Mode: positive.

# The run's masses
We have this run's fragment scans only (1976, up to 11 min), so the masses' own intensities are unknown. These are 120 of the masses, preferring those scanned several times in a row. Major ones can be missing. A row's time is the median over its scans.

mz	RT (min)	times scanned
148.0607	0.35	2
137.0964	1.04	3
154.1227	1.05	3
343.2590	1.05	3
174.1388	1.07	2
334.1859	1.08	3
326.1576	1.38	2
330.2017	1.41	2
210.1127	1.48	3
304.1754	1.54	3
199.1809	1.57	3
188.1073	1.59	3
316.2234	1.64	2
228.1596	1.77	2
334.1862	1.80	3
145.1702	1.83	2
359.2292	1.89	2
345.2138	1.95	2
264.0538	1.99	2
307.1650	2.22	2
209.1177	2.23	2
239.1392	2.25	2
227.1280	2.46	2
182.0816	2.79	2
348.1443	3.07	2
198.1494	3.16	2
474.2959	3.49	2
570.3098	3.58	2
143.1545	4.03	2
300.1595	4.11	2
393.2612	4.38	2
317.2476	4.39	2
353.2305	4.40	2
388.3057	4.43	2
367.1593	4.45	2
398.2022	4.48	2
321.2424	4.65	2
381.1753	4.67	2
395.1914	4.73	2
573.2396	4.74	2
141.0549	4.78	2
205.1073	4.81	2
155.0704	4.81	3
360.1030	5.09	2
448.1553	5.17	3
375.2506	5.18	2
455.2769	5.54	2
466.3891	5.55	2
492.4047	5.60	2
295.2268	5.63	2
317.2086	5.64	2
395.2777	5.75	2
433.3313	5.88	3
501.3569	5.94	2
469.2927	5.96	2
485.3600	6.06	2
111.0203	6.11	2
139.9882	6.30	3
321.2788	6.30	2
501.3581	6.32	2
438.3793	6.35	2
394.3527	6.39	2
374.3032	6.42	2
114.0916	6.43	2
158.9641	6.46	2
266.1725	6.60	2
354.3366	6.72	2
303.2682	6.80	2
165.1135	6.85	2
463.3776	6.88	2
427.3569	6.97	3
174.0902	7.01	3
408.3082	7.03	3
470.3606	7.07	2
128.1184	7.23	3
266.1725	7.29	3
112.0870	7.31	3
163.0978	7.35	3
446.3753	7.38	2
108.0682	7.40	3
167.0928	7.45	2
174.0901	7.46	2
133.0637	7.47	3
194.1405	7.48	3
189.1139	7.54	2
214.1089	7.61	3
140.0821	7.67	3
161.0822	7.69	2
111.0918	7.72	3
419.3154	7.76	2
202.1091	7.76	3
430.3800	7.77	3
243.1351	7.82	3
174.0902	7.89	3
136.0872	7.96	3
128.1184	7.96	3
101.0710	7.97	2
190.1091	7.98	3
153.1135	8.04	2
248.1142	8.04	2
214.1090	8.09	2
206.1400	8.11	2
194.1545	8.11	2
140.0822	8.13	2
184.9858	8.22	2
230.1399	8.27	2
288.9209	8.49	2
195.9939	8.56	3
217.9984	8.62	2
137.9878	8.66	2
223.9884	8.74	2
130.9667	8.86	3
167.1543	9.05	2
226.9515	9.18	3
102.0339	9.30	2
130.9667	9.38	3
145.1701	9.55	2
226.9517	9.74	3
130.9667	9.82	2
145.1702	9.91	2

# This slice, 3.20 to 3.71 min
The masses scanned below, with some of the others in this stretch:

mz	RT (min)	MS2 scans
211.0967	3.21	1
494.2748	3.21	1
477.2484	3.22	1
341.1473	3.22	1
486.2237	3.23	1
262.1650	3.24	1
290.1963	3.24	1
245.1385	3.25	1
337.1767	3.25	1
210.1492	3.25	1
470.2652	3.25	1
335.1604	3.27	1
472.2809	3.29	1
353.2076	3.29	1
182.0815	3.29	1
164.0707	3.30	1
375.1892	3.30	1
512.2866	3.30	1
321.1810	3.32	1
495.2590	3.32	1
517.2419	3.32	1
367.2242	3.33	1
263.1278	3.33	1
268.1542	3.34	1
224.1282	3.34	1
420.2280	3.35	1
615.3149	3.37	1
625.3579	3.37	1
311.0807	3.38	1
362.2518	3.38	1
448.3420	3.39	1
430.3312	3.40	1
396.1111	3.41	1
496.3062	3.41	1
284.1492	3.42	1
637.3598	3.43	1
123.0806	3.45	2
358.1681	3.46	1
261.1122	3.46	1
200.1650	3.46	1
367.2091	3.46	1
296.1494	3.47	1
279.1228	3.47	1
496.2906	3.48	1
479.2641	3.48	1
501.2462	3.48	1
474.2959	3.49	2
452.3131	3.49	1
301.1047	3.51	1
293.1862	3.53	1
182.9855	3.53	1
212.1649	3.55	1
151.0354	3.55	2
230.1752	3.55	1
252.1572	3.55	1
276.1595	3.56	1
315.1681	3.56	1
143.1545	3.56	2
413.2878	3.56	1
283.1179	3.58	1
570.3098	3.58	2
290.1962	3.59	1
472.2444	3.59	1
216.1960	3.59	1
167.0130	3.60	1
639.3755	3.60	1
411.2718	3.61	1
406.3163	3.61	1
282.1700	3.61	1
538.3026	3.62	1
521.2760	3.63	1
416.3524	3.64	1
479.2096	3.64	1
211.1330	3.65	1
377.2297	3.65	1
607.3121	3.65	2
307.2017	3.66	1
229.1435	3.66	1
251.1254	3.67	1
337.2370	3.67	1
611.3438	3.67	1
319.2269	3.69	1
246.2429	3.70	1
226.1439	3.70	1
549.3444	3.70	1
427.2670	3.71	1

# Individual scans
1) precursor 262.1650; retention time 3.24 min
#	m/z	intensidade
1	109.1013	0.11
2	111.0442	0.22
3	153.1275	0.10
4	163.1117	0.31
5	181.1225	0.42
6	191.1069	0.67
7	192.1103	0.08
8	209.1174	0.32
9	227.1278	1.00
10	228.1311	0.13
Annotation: Likely formula C12H20O5 ([M+NH4]+, ion C12H24NO5+).
Peaks:
- 227.1278: C12H19O4+ (H2O + NH3 lost)
- 209.1174: C12H17O3+ (2 H2O + NH3 lost)
- 191.1069: C12H15O2+
- 181.1225: C11H17O2+
- 163.1117: C11H15O+
- 153.1275: C10H17O+
- 111.0442: C6H7O2+
- 109.1013: C8H13+

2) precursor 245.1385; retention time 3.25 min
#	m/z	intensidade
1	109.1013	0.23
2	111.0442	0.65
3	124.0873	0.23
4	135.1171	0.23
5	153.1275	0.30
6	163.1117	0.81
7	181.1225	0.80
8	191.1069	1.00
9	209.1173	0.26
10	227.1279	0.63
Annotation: Elutes with scan 1, and the two masses fit one molecule, C12H20O5, as [M+NH4]+ there and [M+H]+ here. The ion is then C12H21O5+.
Peaks:
- 227.1279: C12H19O4+ (H2O lost)
- 209.1173: C12H17O3+ (2 H2O lost)
- 191.1069: C12H15O2+ (3 H2O lost)
- 181.1225: C11H17O2+ (CH2O2 + H2O lost)
- 163.1117: C11H15O+
- 153.1275: C10H17O+ (C2H4O4 lost)
- 135.1171: C10H15+
- 111.0442: C6H7O2+
- 109.1013: C8H13+

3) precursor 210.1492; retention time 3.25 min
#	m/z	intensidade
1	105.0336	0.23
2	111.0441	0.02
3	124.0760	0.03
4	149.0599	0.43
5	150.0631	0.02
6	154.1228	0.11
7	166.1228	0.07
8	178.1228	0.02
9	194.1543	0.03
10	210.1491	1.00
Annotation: Tentative composition C12H20NO2+.

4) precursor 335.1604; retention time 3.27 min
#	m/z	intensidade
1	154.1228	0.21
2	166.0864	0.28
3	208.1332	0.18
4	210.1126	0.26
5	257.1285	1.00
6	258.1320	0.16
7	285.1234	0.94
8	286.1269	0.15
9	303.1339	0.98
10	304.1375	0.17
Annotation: Likely formula C17H22N2O5 ([M+H]+, ion C17H23N2O5+).
Peaks:
- 303.1339: C16H19N2O4+ (CH4O lost)
- 285.1234: C16H17N2O3+
- 257.1285: C15H17N2O2+ (C2H6O3 lost)
- 210.1126: C11H16NO3+
- 208.1332: C12H18NO2+
- 166.0864: C9H12NO2+
- 154.1228: C9H16NO+

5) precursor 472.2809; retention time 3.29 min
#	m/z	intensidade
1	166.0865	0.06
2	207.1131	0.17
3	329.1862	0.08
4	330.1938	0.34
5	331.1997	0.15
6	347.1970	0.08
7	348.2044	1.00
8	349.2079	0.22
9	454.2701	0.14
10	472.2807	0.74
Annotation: Tentative composition C26H38N3O5+. Another ion of the same compound would help confirm this.
Peaks:
- 472.2807: precursor
- 454.2701: C26H36N3O4+ (H2O lost)
- 348.2044: C19H28N2O4+•
- 347.1970: C19H27N2O4+
- 330.1938: C19H26N2O3+•
- 329.1862: C19H25N2O3+
- 207.1131: C11H15N2O2+
- 166.0865: C9H12NO2+

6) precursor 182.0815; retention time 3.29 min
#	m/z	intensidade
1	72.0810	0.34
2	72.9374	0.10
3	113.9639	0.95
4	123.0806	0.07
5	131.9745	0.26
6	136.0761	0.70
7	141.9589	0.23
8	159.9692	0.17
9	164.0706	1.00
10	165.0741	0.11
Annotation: Tentative composition C9H12NO3+.

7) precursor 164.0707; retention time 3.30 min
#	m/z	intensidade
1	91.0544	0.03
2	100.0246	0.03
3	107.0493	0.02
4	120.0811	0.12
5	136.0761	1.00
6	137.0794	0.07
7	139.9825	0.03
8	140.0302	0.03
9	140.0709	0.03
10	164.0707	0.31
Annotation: Composition C9H10NO2+; not identified further.
Peaks:
- 164.0707: precursor
- 136.0761: C8H10NO+ (CO lost)
- 120.0811: C8H10N+ (CO2 lost)

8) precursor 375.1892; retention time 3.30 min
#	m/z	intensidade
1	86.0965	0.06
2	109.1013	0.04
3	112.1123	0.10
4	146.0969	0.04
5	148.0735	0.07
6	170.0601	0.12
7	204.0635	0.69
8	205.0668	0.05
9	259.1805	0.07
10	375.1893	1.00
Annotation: Tentative composition C18H28N2NaO5+. Another ion of the same compound would help confirm this.
Peaks:
- 375.1893: precursor
- 259.1805: C16H23N2O+
- 204.0635: C9H11NNaO3+
- 170.0601: C11H8NO+
- 148.0735: C7H11NNaO+
- 146.0969: C10H12N+
- 112.1123: C7H14N+
- 109.1013: C8H13+
- 86.0965: C5H12N+

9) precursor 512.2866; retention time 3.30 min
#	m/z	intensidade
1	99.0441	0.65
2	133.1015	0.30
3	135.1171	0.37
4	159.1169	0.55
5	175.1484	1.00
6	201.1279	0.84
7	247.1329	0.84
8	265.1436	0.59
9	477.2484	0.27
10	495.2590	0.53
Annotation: Tentative composition C26H42NO9+. This spectrum alone may not be enough to confirm it.
Peaks:
- 495.2590: C26H39O9+ (NH3 lost)
- 477.2484: C26H37O8+ (H2O + NH3 lost)
- 265.1436: C15H21O4+
- 247.1329: C15H19O3+
- 201.1279: C14H17O+
- 175.1484: C13H19+
- 159.1169: C12H15+
- 135.1171: C10H15+
- 133.1015: C10H13+
- 99.0441: C5H7O2+

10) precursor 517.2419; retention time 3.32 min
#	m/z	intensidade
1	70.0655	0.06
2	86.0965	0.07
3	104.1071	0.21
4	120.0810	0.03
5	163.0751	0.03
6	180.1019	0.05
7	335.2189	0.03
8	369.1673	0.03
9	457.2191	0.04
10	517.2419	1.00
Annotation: Fragments with one fitting formula: 120.0810 C8H10N+, 104.1071 C5H14NO+, 86.0965 C5H12N+, 70.0655 C4H8N+. Often a marker: 104.1071 (choline), 86.0965 (leucine or isoleucine immonium), 70.0655 (proline immonium); isomers are possible.

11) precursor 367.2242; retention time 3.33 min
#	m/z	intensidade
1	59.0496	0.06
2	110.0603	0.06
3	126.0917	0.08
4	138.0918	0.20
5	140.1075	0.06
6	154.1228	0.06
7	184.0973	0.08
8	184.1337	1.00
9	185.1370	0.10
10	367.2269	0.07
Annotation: Fragments with one fitting formula: 154.1228 C9H16NO+, 140.1075 C8H14NO+, 138.0918 C8H12NO+, 126.0917 C7H12NO+, 110.0603 C6H8NO+, 59.0496 C3H7O+.

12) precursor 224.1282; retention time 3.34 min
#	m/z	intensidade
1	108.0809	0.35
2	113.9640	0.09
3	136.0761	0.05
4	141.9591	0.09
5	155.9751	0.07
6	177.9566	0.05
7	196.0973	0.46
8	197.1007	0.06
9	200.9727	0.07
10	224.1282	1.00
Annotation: Tentative composition C12H18NO3+.
Peaks:
- 224.1282: precursor
- 196.0973: C10H14NO3+ (C2H4 lost)
- 136.0761: C8H10NO+ (C4H8O2 lost)
- 108.0809: C7H10N+

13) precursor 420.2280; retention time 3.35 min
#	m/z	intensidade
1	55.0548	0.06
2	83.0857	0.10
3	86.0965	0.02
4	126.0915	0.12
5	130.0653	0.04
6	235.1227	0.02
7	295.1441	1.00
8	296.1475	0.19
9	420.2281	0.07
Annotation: Tentative composition C25H30N3O3+.
Peaks:
- 420.2281: precursor
- 295.1441: C18H19N2O2+
- 126.0915: C7H12NO+
- 83.0857: C6H11+
- 55.0548: C4H7+

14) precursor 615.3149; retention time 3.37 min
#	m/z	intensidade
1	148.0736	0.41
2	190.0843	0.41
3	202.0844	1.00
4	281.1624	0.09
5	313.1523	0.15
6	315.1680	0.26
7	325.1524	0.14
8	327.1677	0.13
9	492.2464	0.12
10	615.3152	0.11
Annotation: [M+Na]+ of C33H44N4O6; best candidate, uncertain: Urobilinogen, CCC1=C(C)C(Cc2[nH]c(Cc3[nH]c(CC4NC(=O)C(C)=C4CC)c(C)c3CCC(=O)O)c(CCC(=O)O)c2C)NC1=O. Class: Tetrapyrroles and derivatives.
Structure candidates for C33H44N4O6 [M+Na]+, most likely first:
- 0.63 Urobilinogen, CCC1=C(C)C(Cc2[nH]c(Cc3[nH]c(CC4NC(=O)C(C)=C4CC)c(C)c3CCC(=O)O)c(CCC(=O)O)c2C)NC1=O
- 0.04 CCC1=C(C)C(Cc2[nH]c(Cc3[nH]c(CC4NC(=O)C(CC)=C4C)c(C)c3CCC(=O)O)c(CCC(=O)O)c2C)NC1=O
- 0.33 none of these
Peaks:
- 615.3152: precursor
- 492.2464: C26H35N3NaO5+
- 325.1524: C17H22N2NaO3+
- 315.1680: C16H24N2NaO3+
- 313.1523: C16H22N2NaO3+
- 281.1624: C16H22N2NaO+
- 202.0844: C10H13NNaO2+
- 190.0843: C9H13NNaO2+
- 148.0736: C7H11NNaO+

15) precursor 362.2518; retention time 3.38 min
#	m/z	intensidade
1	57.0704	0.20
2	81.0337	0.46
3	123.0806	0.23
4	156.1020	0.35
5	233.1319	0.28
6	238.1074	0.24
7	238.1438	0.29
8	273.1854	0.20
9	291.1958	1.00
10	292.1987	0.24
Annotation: Tentative composition C16H37NNaO6+. Another ion of the same compound would help confirm this.
Peaks:
- 156.1020: C8H14NO2+
- 123.0806: C8H11O+
- 81.0337: C5H5O+
- 57.0704: C4H9+

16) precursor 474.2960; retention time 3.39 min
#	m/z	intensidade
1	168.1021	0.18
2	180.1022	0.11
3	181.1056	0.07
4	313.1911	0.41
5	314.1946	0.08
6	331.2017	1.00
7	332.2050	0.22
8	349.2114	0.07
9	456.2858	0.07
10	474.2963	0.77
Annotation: Tentative formulas, best first: C22H46NNaO6P+ 0.30.

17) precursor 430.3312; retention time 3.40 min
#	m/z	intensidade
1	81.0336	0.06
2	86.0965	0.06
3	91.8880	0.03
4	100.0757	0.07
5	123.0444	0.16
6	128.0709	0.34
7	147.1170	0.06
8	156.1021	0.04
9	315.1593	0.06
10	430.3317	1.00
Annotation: Tentative composition C27H44NO3+.
Peaks:
- 430.3317: precursor
- 156.1021: C8H14NO2+
- 147.1170: C11H15+
- 128.0709: C6H10NO2+
- 123.0444: C7H7O2+
- 100.0757: C5H10NO+
- 86.0965: C5H12N+
- 81.0336: C5H5O+

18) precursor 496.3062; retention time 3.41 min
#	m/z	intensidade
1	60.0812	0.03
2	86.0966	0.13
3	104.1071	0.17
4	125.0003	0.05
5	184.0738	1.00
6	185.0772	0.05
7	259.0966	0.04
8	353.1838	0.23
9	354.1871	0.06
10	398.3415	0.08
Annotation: Fragments with one fitting formula: 104.1071 C5H14NO+, 86.0966 C5H12N+. Often a marker: 104.1071 (choline); isomers are possible.

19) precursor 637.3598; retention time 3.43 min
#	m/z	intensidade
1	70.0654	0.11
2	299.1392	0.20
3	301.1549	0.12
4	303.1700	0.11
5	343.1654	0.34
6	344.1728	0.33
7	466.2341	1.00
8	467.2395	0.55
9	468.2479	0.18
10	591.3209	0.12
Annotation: Tentative composition C35H49N4O7+.
Peaks:
- 466.2341: C26H32N3O5+
- 344.1728: C19H24N2O4+•
- 343.1654: C19H23N2O4+
- 303.1700: C17H23N2O3+
- 301.1549: C17H21N2O3+
- 299.1392: C17H19N2O3+
- 70.0654: C4H8N+

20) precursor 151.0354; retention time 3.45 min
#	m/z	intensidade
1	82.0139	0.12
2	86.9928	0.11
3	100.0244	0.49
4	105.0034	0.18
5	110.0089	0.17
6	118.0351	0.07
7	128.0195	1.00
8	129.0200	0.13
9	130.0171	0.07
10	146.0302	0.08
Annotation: Likely magnesium adduct ion: MgC5H7N2O2+.

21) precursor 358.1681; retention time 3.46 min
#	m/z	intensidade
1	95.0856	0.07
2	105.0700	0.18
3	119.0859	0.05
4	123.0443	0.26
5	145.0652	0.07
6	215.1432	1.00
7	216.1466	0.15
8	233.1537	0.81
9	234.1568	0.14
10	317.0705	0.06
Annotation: Tentative composition C17H28NO5S+.
Peaks:
- 233.1537: C15H21O2+
- 215.1432: C15H19O+
- 145.0652: C10H9O+
- 123.0443: C7H7O2+
- 119.0859: C9H11+
- 105.0700: C8H9+
- 95.0856: C7H11+

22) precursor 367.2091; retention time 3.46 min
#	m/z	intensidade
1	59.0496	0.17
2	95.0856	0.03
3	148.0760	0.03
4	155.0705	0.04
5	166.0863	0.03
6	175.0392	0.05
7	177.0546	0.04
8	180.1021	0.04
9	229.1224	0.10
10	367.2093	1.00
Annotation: Fragments with one fitting formula: 155.0705 C8H11O3+, 95.0856 C7H11+, 59.0496 C3H7O+.

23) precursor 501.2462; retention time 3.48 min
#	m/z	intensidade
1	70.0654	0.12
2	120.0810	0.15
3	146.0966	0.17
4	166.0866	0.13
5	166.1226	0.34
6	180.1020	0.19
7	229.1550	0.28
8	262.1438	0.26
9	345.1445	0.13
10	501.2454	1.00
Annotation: Fragments with one fitting formula: 166.1226 C10H16NO+, 166.0866 C9H12NO2+, 146.0966 C10H12N+, 120.0810 C8H10N+, 70.0654 C4H8N+. Often a marker: 120.0810 (phenylalanine immonium), 70.0654 (proline immonium); isomers are possible.

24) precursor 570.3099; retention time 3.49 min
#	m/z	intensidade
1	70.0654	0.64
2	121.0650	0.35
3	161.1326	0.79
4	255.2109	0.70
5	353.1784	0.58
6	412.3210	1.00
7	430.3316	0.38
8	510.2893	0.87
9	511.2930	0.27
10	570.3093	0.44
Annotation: Likely formula C29H47NO8S ([M+H]+, ion C29H48NO8S+). Class: Steroids and steroid derivatives.
Peaks:
- 570.3093: precursor
- 510.2893: C27H44NO6S+ (C2H4O2 lost)
- 430.3316: C27H44NO3+
- 412.3210: C27H42NO2+
- 353.1784: C19H29O4S+
- 255.2109: C19H27+
- 161.1326: C12H17+
- 121.0650: C8H9O+
- 70.0654: C4H8N+

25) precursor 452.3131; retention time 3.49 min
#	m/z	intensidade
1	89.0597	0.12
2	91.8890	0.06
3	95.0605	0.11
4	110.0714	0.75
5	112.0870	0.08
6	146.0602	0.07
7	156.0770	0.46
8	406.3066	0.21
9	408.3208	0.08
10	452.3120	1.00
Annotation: Likely formula C24H41N3O5 ([M+H]+, ion C24H42N3O5+). Class: Carboxylic acids and derivatives.
Structure candidates for C24H41N3O5 [M+H]+, most likely first:
- 0.12 O=C(O)CCCCCCCCCCCCCCCCC(=O)NC(Cc1cnc[nH]1)C(=O)O (in silico)
- 0.04 O=C(CCCCCCCC1OC1CCCCCCCCO)NC(Cc1cnc[nH]1)C(=O)O (in silico)
- 0.84 none of these
Peaks:
- 452.3120: precursor
- 406.3066: C23H40N3O3+ (CH2O2 lost)
- 156.0770: C6H10N3O2+
- 146.0602: C9H8NO+
- 112.0870: C5H10N3+
- 110.0714: C5H8N3+
- 95.0605: C5H7N2+

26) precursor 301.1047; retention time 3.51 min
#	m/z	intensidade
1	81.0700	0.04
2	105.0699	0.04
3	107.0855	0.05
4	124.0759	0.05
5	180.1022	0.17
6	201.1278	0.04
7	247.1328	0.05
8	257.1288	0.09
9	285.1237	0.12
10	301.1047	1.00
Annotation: Fragments with one fitting formula: 124.0759 C7H10NO+, 107.0855 C8H11+, 105.0699 C8H9+, 81.0700 C6H9+.

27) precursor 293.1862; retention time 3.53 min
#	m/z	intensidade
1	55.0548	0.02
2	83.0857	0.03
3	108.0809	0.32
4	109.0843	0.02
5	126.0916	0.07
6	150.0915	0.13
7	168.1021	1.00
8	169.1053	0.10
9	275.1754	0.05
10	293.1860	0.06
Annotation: Composition C16H25N2O3+; not identified further.
Peaks:
- 293.1860: precursor
- 275.1754: C16H23N2O2+ (H2O lost)
- 168.1021: C9H14NO2+
- 150.0915: C9H12NO+
- 126.0916: C7H12NO+
- 108.0809: C7H10N+

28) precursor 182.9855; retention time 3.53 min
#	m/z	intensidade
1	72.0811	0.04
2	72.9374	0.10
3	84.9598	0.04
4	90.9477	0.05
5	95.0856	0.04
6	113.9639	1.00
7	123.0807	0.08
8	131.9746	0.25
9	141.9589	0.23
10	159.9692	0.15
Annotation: Reads as inorganic or metal-containing ion.

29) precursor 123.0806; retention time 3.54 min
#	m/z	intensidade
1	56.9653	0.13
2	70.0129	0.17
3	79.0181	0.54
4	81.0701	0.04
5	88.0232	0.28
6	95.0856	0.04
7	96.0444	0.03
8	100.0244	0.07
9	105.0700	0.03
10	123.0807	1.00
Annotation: Likely formula C8H10O ([M+H]+, ion C8H11O+).

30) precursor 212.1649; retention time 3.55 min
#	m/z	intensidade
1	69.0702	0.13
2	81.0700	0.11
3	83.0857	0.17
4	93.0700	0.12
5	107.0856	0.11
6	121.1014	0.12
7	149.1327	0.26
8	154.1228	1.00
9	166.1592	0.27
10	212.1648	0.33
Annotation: Tentative composition C12H22NO2+.
Peaks:
- 212.1648: precursor
- 166.1592: C11H20N+ (CH2O2 lost)
- 154.1228: C9H16NO+ (C3H6O lost)
- 149.1327: C11H17+ (CH5NO2 lost)
- 121.1014: C9H13+ (C3H9NO2 lost)
- 107.0856: C8H11+
- 93.0700: C7H9+
- 83.0857: C6H11+
- 81.0700: C6H9+
- 69.0702: C5H9+

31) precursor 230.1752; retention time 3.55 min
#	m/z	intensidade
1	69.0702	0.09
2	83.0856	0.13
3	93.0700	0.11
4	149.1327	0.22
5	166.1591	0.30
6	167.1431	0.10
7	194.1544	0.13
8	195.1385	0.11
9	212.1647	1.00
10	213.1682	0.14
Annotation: Likely formula C12H23NO3 ([M+H]+, ion C12H24NO3+).
Structure candidates for C12H23NO3 [M+H]+, most likely first:
- 0.21 12-amino-12-oxododecanoic acid, NC(=O)CCCCCCCCCCC(=O)O (in silico)
- 0.79 none of these
Peaks:
- 212.1647: C12H22NO2+ (H2O lost)
- 195.1385: C12H19O2+ (H2O + NH3 lost)
- 194.1544: C12H20NO+ (2 H2O lost)
- 167.1431: C11H19O+ (CH5NO2 lost)
- 166.1591: C11H20N+ (CH2O2 + H2O lost)
- 149.1327: C11H17+
- 93.0700: C7H9+
- 83.0856: C6H11+
- 69.0702: C5H9+

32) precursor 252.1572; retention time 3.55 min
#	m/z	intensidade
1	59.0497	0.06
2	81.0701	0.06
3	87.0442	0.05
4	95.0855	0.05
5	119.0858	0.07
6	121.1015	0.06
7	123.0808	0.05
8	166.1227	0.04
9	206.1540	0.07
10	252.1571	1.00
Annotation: Comes out with scan 31, and together they fit one molecule, C12H23NO3, as [M+H]+ there and [M+Na]+ here. That would make the ion C12H23NNaO3+.
Peaks:
- 252.1571: precursor
- 166.1227: C10H16NO+
- 123.0808: C8H11O+
- 121.1015: C9H13+
- 119.0858: C9H11+
- 95.0855: C7H11+
- 87.0442: C4H7O2+
- 81.0701: C6H9+
- 59.0497: C3H7O+

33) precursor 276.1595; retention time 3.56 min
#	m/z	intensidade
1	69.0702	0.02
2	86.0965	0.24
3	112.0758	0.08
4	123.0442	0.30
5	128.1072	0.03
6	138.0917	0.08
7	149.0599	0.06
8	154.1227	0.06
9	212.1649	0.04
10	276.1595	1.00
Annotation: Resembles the [M+H]+ spectrum of Piperanine (O=C(C=CCCc1ccc2c(c1)OCO2)N1CCCCC1, m/z 288.1594); the precursor differs by -C. Formula C16H21NO3, [M+H]+. Treat the relationship as a lead only.
Peaks:
- 276.1595: precursor
- 154.1227: C9H16NO+
- 149.0599: C9H9O2+
- 138.0917: C8H12NO+
- 128.1072: C7H14NO+
- 123.0442: C7H7O2+
- 112.0758: C6H10NO+
- 86.0965: C5H12N+
- 69.0702: C5H9+

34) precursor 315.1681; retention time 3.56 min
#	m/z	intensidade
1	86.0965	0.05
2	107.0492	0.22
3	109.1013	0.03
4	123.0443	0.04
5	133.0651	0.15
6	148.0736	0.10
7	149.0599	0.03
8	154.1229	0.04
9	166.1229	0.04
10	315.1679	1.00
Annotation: Composition C16H24N2NaO3+; not identified further. Another ion of the same compound would help confirm this.
Peaks:
- 315.1679: precursor
- 166.1229: C10H16NO+
- 154.1229: C9H16NO+
- 149.0599: C9H9O2+
- 148.0736: C7H11NNaO+
- 133.0651: C9H9O+
- 123.0443: C7H7O2+
- 109.1013: C8H13+
- 107.0492: C7H7O+
- 86.0965: C5H12N+

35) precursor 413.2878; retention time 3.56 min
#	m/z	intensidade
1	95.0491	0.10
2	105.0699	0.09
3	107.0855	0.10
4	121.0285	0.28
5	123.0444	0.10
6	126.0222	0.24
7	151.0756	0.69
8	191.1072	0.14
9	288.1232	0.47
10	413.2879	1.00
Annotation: Fragments with one fitting formula: 151.0756 C9H11O2+, 123.0444 C7H7O2+, 107.0855 C8H11+, 105.0699 C8H9+, 95.0491 C6H7O+.

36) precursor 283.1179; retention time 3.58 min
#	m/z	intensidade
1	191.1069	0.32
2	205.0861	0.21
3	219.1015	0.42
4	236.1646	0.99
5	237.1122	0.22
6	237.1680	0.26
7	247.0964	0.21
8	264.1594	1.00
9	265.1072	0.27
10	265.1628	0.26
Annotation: Tentative composition C14H19O6+. Some main peaks are unassigned, so the spectrum may be mixed.

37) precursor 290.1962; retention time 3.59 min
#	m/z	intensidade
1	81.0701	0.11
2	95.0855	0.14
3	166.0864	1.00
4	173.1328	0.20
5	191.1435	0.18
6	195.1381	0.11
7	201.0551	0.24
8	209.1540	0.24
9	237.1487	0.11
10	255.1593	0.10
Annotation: Likely formula C14H24O5 ([M+NH4]+, ion C14H28NO5+). Some main peaks are unassigned, so the spectrum may be mixed.

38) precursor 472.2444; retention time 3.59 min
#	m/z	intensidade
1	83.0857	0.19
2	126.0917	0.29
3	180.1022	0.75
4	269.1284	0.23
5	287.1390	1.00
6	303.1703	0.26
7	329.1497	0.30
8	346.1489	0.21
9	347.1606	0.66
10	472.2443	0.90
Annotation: Likely formula C25H33N3O6 ([M+H]+, ion C25H34N3O6+). Class: Tetrapyrroles and derivatives.
Peaks:
- 472.2443: precursor
- 347.1606: C18H23N2O5+
- 329.1497: C18H21N2O4+
- 303.1703: C17H23N2O3+
- 287.1390: C16H19N2O3+
- 269.1284: C16H17N2O2+
- 180.1022: C10H14NO2+
- 126.0917: C7H12NO+
- 83.0857: C6H11+

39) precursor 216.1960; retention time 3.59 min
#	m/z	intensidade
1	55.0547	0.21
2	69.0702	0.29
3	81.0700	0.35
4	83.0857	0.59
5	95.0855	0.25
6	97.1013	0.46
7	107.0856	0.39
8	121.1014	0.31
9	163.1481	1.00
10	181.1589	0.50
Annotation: Composition C12H26NO2+; not identified further.
Peaks:
- 181.1589: C12H21O+ (H2O + NH3 lost)
- 163.1481: C12H19+ (2 H2O + NH3 lost)
- 121.1014: C9H13+
- 107.0856: C8H11+
- 97.1013: C7H13+
- 95.0855: C7H11+
- 83.0857: C6H11+
- 81.0700: C6H9+
- 69.0702: C5H9+
- 55.0547: C4H7+

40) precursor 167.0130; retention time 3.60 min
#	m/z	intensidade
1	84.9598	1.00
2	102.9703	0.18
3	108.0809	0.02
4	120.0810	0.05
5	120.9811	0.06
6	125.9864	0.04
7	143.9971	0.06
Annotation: Reads as inorganic or metal-containing ion.

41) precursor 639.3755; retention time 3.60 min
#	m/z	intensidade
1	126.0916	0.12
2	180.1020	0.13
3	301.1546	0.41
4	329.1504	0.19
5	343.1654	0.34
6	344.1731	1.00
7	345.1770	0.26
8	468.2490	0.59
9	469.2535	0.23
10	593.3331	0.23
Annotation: Tentative composition C35H51N4O7+. Class: Tetrapyrroles and derivatives.
Peaks:
- 593.3331: C33H45N4O6+ (C2H6O lost)
- 468.2490: C26H34N3O5+
- 344.1731: C19H24N2O4+•
- 343.1654: C19H23N2O4+
- 329.1504: C18H21N2O4+
- 301.1546: C17H21N2O3+
- 180.1020: C10H14NO2+
- 126.0916: C7H12NO+

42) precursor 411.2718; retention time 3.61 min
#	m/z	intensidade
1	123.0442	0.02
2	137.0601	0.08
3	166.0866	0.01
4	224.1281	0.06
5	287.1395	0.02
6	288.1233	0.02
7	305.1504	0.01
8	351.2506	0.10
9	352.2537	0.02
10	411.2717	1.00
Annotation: Likely formula C21H40O6 ([M+Na]+, ion C21H40NaO6+). A better scan would help confirm this.
Peaks:
- 411.2717: precursor
- 351.2506: C19H36NaO4+ (C2H4O2 lost)
- 137.0601: C8H9O2+
- 123.0442: C7H7O2+

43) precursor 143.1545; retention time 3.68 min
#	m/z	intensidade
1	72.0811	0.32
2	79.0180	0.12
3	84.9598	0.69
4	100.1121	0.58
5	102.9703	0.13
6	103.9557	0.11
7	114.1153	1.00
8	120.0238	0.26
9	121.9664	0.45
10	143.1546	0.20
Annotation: Likely formula C8H18N2 ([M+H]+, ion C8H19N2+).
Peaks:
- 143.1546: precursor
- 100.1121: C6H14N+ (C2H5N lost)
- 72.0811: C4H10N+ (C4H9N lost)

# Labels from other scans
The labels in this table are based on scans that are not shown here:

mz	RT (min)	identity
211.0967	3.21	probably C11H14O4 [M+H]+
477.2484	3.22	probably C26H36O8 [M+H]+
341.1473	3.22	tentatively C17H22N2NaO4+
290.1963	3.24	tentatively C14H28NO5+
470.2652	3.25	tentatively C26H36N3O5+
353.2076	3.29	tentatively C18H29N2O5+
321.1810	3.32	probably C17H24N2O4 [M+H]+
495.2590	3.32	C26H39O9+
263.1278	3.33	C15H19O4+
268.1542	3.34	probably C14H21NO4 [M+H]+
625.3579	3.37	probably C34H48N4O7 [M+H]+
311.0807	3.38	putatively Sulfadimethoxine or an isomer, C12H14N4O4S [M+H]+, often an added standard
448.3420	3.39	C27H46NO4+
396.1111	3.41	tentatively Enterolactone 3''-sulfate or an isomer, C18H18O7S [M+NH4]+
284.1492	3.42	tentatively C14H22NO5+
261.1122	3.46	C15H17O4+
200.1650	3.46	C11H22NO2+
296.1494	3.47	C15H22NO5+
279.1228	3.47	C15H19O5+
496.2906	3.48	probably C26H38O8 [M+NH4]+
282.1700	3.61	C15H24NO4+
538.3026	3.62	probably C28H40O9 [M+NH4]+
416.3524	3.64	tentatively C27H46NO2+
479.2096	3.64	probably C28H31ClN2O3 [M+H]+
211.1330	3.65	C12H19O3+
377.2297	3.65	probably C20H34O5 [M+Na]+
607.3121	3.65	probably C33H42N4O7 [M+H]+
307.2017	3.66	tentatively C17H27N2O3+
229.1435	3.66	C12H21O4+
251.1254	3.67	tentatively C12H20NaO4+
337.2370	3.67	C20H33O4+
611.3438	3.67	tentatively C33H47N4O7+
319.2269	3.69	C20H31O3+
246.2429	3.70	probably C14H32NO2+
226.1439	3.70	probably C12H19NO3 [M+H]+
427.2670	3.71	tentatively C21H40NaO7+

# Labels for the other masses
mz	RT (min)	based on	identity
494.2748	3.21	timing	probably [M+NH4]+ of the molecule that gives 477.2484 (C26H36O8)
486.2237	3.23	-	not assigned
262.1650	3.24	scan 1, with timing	probably [M+NH4]+ of the molecule that gives 245.1385 (C12H20O5)
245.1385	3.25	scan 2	probably C12H20O5 [M+H]+
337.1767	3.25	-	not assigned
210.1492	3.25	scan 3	tentatively C12H20NO2+
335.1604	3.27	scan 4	probably C17H22N2O5 [M+H]+
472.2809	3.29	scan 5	tentatively C26H38N3O5+
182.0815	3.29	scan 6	tentatively C9H12NO3+
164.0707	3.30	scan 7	C9H10NO2+
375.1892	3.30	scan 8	tentatively C18H28N2NaO5+
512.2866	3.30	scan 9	tentatively C26H42NO9+
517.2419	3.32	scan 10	not assigned
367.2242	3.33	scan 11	not assigned
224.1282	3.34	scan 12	tentatively C12H18NO3+
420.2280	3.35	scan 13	tentatively C25H30N3O3+
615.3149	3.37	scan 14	tentatively Urobilinogen, C33H44N4O6 [M+Na]+
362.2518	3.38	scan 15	tentatively C16H37NNaO6+
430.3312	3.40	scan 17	tentatively C27H44NO3+
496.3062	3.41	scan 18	not assigned
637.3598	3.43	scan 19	tentatively C35H49N4O7+
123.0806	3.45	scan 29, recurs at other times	probably C8H10O [M+H]+ (perhaps background, or a peak's tail)
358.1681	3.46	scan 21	tentatively C17H28NO5S+
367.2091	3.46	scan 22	not assigned
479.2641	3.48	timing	probably [M+H]+ of the molecule that gives 496.2906 (C26H38O8)
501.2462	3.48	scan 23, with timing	probably [M+Na]+ of the molecule that gives 496.2906 (C26H38O8)
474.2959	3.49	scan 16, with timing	probably [M+Na]+ of the molecule that gives 452.3131 (C24H41N3O5)
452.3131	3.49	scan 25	probably C24H41N3O5 [M+H]+
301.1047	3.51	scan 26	not assigned
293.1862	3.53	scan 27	C16H25N2O3+
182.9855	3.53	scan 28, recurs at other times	probably an inorganic or metal-containing ion (perhaps background, or a peak's tail)
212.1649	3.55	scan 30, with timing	probably [M+H-H2O]+ of the molecule that gives 230.1752 (C12H23NO3)
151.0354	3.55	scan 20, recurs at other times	probably a magnesium adduct ion (perhaps background, or a peak's tail)
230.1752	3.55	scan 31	probably C12H23NO3 [M+H]+
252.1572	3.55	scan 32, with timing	probably [M+Na]+ of the molecule that gives 230.1752 (C12H23NO3)
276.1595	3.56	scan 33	probably C16H21NO3 [M+H]+
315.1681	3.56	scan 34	probably C16H24N2NaO3+
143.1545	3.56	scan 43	probably C8H18N2 [M+H]+
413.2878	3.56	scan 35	not assigned
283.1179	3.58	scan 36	tentatively C14H19O6+ (the spectrum may be mixed)
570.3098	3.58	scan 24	probably C29H47NO8S [M+H]+
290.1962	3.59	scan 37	probably C14H24O5 [M+NH4]+ (the spectrum may be mixed)
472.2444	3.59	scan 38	probably C25H33N3O6 [M+H]+
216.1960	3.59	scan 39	C12H26NO2+
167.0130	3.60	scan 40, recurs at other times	probably an inorganic or metal-containing ion (perhaps background, or a peak's tail)
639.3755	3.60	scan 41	tentatively C35H51N4O7+
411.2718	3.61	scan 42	probably C21H40O6 [M+Na]+
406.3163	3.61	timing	probably [M+NH4]+ of the molecule that gives 411.2718 (C21H40O6)
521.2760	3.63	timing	probably [M+H]+ of the molecule that gives 538.3026 (C28H40O9)
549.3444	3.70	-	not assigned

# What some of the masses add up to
- At 3.22 min, 2 masses probably come from one molecule, C26H36O8: 477.2484 [M+H]+ and 494.2748 [M+NH4]+.
- At 3.25 min, 2 masses probably come from one molecule, C12H20O5: 245.1385 [M+H]+ and 262.1650 [M+NH4]+.
- At 3.48 min, 3 masses probably come from one molecule, C26H38O8: 496.2906 [M+NH4]+, 479.2641 [M+H]+ and 501.2462 [M+Na]+.
- At 3.49 min, 2 masses probably come from one molecule, C24H41N3O5: 452.3131 [M+H]+ and 474.2959 [M+Na]+.
- At 3.55 min, 3 masses probably come from one molecule, C12H23NO3: 230.1752 [M+H]+, 252.1572 [M+Na]+ and 212.1649 [M+H-H2O]+.
- At 3.61 min, 2 masses probably come from one molecule, C21H40O6: 411.2718 [M+Na]+ and 406.3163 [M+NH4]+.
- At 3.62 min, 2 masses probably come from one molecule, C28H40O9: 538.3026 [M+NH4]+ and 521.2760 [M+H]+.